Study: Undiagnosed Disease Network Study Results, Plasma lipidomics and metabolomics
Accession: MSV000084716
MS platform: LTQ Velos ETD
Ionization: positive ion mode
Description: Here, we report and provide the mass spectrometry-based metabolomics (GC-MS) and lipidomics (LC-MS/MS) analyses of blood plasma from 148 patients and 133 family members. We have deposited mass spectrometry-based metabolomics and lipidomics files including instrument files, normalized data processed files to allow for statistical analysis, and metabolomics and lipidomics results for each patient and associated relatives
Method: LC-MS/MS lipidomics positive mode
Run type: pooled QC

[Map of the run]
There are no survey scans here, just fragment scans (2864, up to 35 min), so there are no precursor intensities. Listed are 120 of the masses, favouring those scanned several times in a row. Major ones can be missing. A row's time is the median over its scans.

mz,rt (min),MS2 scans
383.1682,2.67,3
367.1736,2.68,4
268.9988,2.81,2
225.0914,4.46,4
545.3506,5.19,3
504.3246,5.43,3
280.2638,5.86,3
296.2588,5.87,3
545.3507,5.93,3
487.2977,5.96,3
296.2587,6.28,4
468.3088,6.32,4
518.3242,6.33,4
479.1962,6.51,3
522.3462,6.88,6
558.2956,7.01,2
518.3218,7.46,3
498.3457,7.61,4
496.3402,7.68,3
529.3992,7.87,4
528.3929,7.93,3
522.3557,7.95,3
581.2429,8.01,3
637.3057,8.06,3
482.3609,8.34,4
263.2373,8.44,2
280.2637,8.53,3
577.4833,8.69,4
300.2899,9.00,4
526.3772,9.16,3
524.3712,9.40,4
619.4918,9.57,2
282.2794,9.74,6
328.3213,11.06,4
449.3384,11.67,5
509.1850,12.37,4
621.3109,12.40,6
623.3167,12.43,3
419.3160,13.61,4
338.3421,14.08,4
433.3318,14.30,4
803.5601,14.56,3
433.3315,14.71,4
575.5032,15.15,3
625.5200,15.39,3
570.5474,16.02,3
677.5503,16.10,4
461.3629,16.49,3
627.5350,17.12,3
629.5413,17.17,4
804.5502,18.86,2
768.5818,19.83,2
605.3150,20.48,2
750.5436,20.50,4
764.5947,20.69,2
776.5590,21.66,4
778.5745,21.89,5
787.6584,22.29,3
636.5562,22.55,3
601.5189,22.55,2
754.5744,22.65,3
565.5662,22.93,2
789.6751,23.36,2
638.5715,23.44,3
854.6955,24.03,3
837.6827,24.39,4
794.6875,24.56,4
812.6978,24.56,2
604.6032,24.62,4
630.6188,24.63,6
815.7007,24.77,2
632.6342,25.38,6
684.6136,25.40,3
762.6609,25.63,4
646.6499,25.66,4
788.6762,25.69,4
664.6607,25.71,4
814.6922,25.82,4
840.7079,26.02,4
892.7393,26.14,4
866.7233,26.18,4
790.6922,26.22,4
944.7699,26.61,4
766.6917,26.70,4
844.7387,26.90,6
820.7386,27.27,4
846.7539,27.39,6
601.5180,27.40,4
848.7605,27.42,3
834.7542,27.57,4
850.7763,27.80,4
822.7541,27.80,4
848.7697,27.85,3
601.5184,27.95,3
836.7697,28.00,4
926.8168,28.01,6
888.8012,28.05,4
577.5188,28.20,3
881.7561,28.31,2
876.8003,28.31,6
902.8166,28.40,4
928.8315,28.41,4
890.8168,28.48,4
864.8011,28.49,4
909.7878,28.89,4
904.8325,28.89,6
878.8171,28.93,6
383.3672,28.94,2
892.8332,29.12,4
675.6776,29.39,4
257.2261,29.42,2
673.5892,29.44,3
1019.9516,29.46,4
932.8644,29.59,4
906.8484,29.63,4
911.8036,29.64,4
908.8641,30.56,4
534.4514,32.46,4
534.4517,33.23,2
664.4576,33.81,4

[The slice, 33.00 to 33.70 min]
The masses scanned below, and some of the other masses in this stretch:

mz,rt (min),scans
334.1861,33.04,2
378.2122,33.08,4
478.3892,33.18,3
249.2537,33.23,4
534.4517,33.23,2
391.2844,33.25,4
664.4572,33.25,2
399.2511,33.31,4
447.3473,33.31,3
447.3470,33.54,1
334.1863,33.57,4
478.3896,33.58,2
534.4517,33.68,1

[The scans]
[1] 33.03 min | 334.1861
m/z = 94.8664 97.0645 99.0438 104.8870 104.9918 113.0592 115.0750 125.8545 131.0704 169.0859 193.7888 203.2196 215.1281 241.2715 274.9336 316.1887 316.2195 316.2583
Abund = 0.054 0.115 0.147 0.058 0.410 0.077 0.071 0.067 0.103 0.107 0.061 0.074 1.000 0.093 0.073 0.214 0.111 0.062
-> Ion formula probably C15H28NO7+. The call may need more than this one scan.
Peak formulas, by exact mass:
97.0645: C6H9O+
99.0438: C5H7O2+
113.0592: C6H9O2+
115.0750: C6H11O2+
131.0704: C6H11O3+
169.0859: C9H13O3+
215.1281: C11H19O4+

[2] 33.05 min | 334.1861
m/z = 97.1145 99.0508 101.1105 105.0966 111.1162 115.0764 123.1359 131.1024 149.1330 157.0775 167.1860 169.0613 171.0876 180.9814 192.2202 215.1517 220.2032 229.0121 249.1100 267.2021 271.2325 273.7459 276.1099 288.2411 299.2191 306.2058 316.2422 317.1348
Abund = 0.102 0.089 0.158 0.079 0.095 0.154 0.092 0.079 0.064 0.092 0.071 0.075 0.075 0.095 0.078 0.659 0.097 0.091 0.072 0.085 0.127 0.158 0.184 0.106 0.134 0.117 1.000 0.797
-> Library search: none. No confident formula. By mass alone: 171.0876 C6H11N4O2+, 169.0613 C7H9N2O3+.

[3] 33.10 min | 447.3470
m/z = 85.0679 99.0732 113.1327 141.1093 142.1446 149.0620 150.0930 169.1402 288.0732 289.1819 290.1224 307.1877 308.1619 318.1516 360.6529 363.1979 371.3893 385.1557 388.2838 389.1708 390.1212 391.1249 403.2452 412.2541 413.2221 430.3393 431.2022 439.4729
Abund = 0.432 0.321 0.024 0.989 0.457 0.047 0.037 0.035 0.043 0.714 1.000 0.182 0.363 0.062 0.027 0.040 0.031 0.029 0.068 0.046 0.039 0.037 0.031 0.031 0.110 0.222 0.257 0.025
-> Ion formula probably C28H47O4+. Some main peaks are unassigned, so the spectrum may be mixed.

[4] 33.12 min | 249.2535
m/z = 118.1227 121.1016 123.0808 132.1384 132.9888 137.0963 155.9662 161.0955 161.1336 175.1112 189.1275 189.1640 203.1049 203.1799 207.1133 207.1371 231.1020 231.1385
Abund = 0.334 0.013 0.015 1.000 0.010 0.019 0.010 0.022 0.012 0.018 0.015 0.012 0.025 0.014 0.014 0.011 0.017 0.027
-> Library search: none. No confident formula. By mass alone: 132.1384 C7H18NO+, 118.1227 C6H16NO+.

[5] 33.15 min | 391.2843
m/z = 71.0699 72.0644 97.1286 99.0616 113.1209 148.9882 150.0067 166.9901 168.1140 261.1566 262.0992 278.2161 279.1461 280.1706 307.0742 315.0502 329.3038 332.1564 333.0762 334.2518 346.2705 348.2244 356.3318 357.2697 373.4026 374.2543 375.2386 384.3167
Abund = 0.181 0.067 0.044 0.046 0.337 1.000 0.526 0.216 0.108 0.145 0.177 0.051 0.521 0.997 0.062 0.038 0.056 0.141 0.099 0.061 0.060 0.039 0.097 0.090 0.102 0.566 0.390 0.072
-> Ion formula C24H39O4+; adduct and structure open. This scan alone may not settle the call. Some main peaks are unassigned, so the spectrum may be mixed.

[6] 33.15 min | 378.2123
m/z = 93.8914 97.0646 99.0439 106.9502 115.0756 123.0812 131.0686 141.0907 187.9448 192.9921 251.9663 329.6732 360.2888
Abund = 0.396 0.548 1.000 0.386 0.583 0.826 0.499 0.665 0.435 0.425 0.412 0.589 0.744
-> Ion formula probably C17H32NO8+. The call may need more than this one scan.

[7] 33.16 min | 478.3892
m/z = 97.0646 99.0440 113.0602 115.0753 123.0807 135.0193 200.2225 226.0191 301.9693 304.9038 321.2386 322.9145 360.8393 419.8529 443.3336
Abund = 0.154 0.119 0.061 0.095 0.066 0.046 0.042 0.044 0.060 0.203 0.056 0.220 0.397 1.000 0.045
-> Ion formula probably C29H52NO4+. This scan alone may not settle the call.

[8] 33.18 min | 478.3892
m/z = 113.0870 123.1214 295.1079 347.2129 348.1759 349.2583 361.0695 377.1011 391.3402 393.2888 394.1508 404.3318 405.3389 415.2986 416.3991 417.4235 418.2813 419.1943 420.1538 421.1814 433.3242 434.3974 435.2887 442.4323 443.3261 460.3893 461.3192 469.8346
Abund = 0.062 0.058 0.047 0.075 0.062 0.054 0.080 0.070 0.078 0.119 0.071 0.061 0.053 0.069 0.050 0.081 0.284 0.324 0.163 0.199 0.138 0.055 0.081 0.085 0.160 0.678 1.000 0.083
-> Ion formula probably C29H52NO4+. This scan alone may not settle the call.

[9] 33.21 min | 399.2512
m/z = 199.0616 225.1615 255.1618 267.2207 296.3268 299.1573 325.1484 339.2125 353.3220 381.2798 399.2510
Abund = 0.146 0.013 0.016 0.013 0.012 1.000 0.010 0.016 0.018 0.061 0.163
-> Ion formula C18H40O7P+; adduct and structure open. This scan alone may not settle the call. Some main peaks are unassigned, so the spectrum may be mixed.

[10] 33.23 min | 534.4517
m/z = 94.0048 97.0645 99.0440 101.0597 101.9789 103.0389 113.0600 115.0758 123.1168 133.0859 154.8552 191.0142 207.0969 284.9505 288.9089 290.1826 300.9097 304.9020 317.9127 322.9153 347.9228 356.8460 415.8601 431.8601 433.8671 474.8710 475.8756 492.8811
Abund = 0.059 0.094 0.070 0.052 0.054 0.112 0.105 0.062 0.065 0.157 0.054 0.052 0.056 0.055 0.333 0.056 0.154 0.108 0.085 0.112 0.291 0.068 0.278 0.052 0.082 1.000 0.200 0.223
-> Ion formula probably C33H60NO4+. This scan alone may not settle the call. Some main peaks are unassigned, so the spectrum may be mixed.

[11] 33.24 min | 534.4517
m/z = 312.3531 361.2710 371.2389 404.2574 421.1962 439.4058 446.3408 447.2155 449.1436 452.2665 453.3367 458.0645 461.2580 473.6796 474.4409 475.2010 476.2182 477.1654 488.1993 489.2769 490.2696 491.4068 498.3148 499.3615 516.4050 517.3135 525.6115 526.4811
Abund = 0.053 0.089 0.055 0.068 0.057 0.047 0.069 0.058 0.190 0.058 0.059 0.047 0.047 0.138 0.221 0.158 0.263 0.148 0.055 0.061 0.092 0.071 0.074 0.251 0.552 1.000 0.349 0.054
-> Ion formula probably C33H60NO4+. This scan alone may not settle the call.

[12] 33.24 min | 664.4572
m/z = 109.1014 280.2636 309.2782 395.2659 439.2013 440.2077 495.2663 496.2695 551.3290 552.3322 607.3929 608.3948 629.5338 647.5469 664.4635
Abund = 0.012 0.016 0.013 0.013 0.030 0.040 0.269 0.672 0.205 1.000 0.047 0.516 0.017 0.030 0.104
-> Ion formula probably C42H64O4P+. The selected precursor is its M+1 isotope peak.

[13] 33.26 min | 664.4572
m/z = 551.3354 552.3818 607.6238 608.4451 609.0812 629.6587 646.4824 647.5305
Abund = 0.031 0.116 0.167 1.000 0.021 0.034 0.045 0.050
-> Ion formula probably C42H64O4P+. The selected precursor is its M+1 isotope peak.

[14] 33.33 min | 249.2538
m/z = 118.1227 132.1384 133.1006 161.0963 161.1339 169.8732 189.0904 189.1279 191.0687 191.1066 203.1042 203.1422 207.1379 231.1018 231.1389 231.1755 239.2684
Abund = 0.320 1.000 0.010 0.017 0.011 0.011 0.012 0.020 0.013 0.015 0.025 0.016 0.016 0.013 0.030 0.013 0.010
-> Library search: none. No confident formula. By mass alone: 132.1384 C7H18NO+, 118.1227 C6H16NO+.

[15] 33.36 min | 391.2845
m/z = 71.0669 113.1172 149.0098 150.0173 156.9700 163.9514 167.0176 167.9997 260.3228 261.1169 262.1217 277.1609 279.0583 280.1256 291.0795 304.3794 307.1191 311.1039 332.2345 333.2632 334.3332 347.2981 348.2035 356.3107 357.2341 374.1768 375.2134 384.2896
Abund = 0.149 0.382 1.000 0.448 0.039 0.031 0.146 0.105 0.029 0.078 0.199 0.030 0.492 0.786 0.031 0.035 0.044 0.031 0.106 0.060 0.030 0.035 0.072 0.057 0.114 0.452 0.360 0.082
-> Ion formula C24H39O4+; adduct and structure open. This scan alone may not settle the call. Some main peaks are unassigned, so the spectrum may be mixed.

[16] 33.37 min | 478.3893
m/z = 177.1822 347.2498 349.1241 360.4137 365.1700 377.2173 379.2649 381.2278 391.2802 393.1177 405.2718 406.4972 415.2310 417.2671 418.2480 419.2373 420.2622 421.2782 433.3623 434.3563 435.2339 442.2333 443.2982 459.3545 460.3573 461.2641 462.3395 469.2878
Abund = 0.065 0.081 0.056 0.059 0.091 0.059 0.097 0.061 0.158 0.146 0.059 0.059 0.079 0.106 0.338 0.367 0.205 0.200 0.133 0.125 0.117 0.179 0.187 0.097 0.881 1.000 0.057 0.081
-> Ion formula probably C29H52NO4+.

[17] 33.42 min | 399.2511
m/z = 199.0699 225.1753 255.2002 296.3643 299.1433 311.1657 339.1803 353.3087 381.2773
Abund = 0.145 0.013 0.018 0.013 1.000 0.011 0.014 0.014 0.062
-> Ion formula C18H40O7P+; adduct and structure open. This scan alone may not settle the call. Some main peaks are unassigned, so the spectrum may be mixed.

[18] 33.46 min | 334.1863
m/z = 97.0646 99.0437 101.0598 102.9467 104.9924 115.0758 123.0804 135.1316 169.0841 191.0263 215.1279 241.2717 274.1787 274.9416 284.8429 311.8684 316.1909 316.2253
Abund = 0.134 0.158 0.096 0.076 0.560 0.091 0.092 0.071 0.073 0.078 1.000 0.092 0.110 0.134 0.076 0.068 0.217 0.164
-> Ion formula probably C15H28NO7+. The call may need more than this one scan.
Peak formulas, by exact mass:
97.0646: C6H9O+
99.0437: C5H7O2+
101.0598: C5H9O2+
115.0758: C6H11O2+
123.0804: C8H11O+
215.1279: C11H19O4+

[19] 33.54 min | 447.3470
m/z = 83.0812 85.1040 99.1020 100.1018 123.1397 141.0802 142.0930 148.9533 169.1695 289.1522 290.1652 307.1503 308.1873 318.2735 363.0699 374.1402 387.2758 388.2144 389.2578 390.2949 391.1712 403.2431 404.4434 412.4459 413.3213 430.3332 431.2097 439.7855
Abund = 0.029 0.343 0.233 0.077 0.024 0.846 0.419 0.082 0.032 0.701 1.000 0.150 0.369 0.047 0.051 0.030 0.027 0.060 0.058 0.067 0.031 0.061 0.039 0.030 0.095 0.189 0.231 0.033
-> Ion formula probably C28H47O4+. This scan alone may not settle the call. Some main peaks are unassigned, so the spectrum may be mixed.

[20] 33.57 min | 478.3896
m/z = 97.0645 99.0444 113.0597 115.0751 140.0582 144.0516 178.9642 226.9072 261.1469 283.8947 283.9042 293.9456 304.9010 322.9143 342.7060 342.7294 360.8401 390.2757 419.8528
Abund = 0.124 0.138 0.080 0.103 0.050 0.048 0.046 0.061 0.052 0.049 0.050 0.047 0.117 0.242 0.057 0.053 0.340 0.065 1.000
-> Ion formula probably C29H52NO4+. This scan alone may not settle the call.

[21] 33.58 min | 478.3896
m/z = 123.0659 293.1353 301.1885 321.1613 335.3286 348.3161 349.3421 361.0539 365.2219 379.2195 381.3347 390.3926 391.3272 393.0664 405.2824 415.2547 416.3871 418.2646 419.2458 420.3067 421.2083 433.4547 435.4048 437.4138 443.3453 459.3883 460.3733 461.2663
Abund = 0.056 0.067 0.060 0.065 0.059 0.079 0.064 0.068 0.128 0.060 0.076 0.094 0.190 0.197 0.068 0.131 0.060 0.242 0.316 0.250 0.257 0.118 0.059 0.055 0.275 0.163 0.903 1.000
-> Ion formula probably C29H52NO4+.

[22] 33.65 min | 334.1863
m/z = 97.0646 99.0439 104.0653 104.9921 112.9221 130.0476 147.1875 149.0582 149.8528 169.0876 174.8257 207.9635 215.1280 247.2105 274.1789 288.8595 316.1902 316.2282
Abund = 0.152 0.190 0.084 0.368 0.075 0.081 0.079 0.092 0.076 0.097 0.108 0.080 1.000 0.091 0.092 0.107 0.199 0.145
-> Ion formula probably C15H28NO7+. The call may need more than this one scan.
Peak formulas, by exact mass:
97.0646: C6H9O+
99.0439: C5H7O2+
215.1280: C11H19O4+

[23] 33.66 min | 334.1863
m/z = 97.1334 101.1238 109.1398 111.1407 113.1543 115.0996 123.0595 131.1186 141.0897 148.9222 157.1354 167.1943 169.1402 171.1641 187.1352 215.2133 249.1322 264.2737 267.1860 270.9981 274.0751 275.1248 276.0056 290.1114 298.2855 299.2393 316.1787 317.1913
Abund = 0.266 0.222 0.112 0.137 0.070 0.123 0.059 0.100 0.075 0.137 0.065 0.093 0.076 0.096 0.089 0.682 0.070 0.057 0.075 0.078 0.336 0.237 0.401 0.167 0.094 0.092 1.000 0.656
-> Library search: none. No confident formula. By mass alone: 131.1186 C6H15N2O+.

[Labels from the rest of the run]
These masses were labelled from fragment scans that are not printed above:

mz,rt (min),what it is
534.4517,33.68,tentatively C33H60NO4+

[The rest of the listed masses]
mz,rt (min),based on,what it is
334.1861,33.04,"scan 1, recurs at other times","tentatively C15H28NO7+ (perhaps background, or a peak's tail)"
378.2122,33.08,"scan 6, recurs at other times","tentatively C17H32NO8+ (perhaps background, or a peak's tail)"
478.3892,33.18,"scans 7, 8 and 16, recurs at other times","tentatively C29H52NO4+ (perhaps background, or a peak's tail)"
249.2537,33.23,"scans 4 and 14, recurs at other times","unknown (perhaps background, or a peak's tail)"
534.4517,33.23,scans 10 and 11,tentatively C33H60NO4+ (the spectrum may be mixed)
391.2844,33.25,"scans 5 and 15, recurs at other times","probably C24H39O4+ (the spectrum may be mixed) (perhaps background, or a peak's tail)"
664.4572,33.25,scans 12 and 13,perhaps an isotope peak of C42H64O4P+
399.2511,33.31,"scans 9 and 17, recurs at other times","probably C18H40O7P+ (the spectrum may be mixed) (perhaps background, or a peak's tail)"
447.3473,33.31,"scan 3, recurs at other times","tentatively C28H47O4+ (the spectrum may be mixed) (perhaps background, or a peak's tail)"
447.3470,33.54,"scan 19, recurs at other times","tentatively C28H47O4+ (the spectrum may be mixed) (perhaps background, or a peak's tail)"
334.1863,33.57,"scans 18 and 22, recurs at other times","tentatively C15H28NO7+ (perhaps background, or a peak's tail)"
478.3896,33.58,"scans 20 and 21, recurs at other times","tentatively C29H52NO4+ (perhaps background, or a peak's tail)"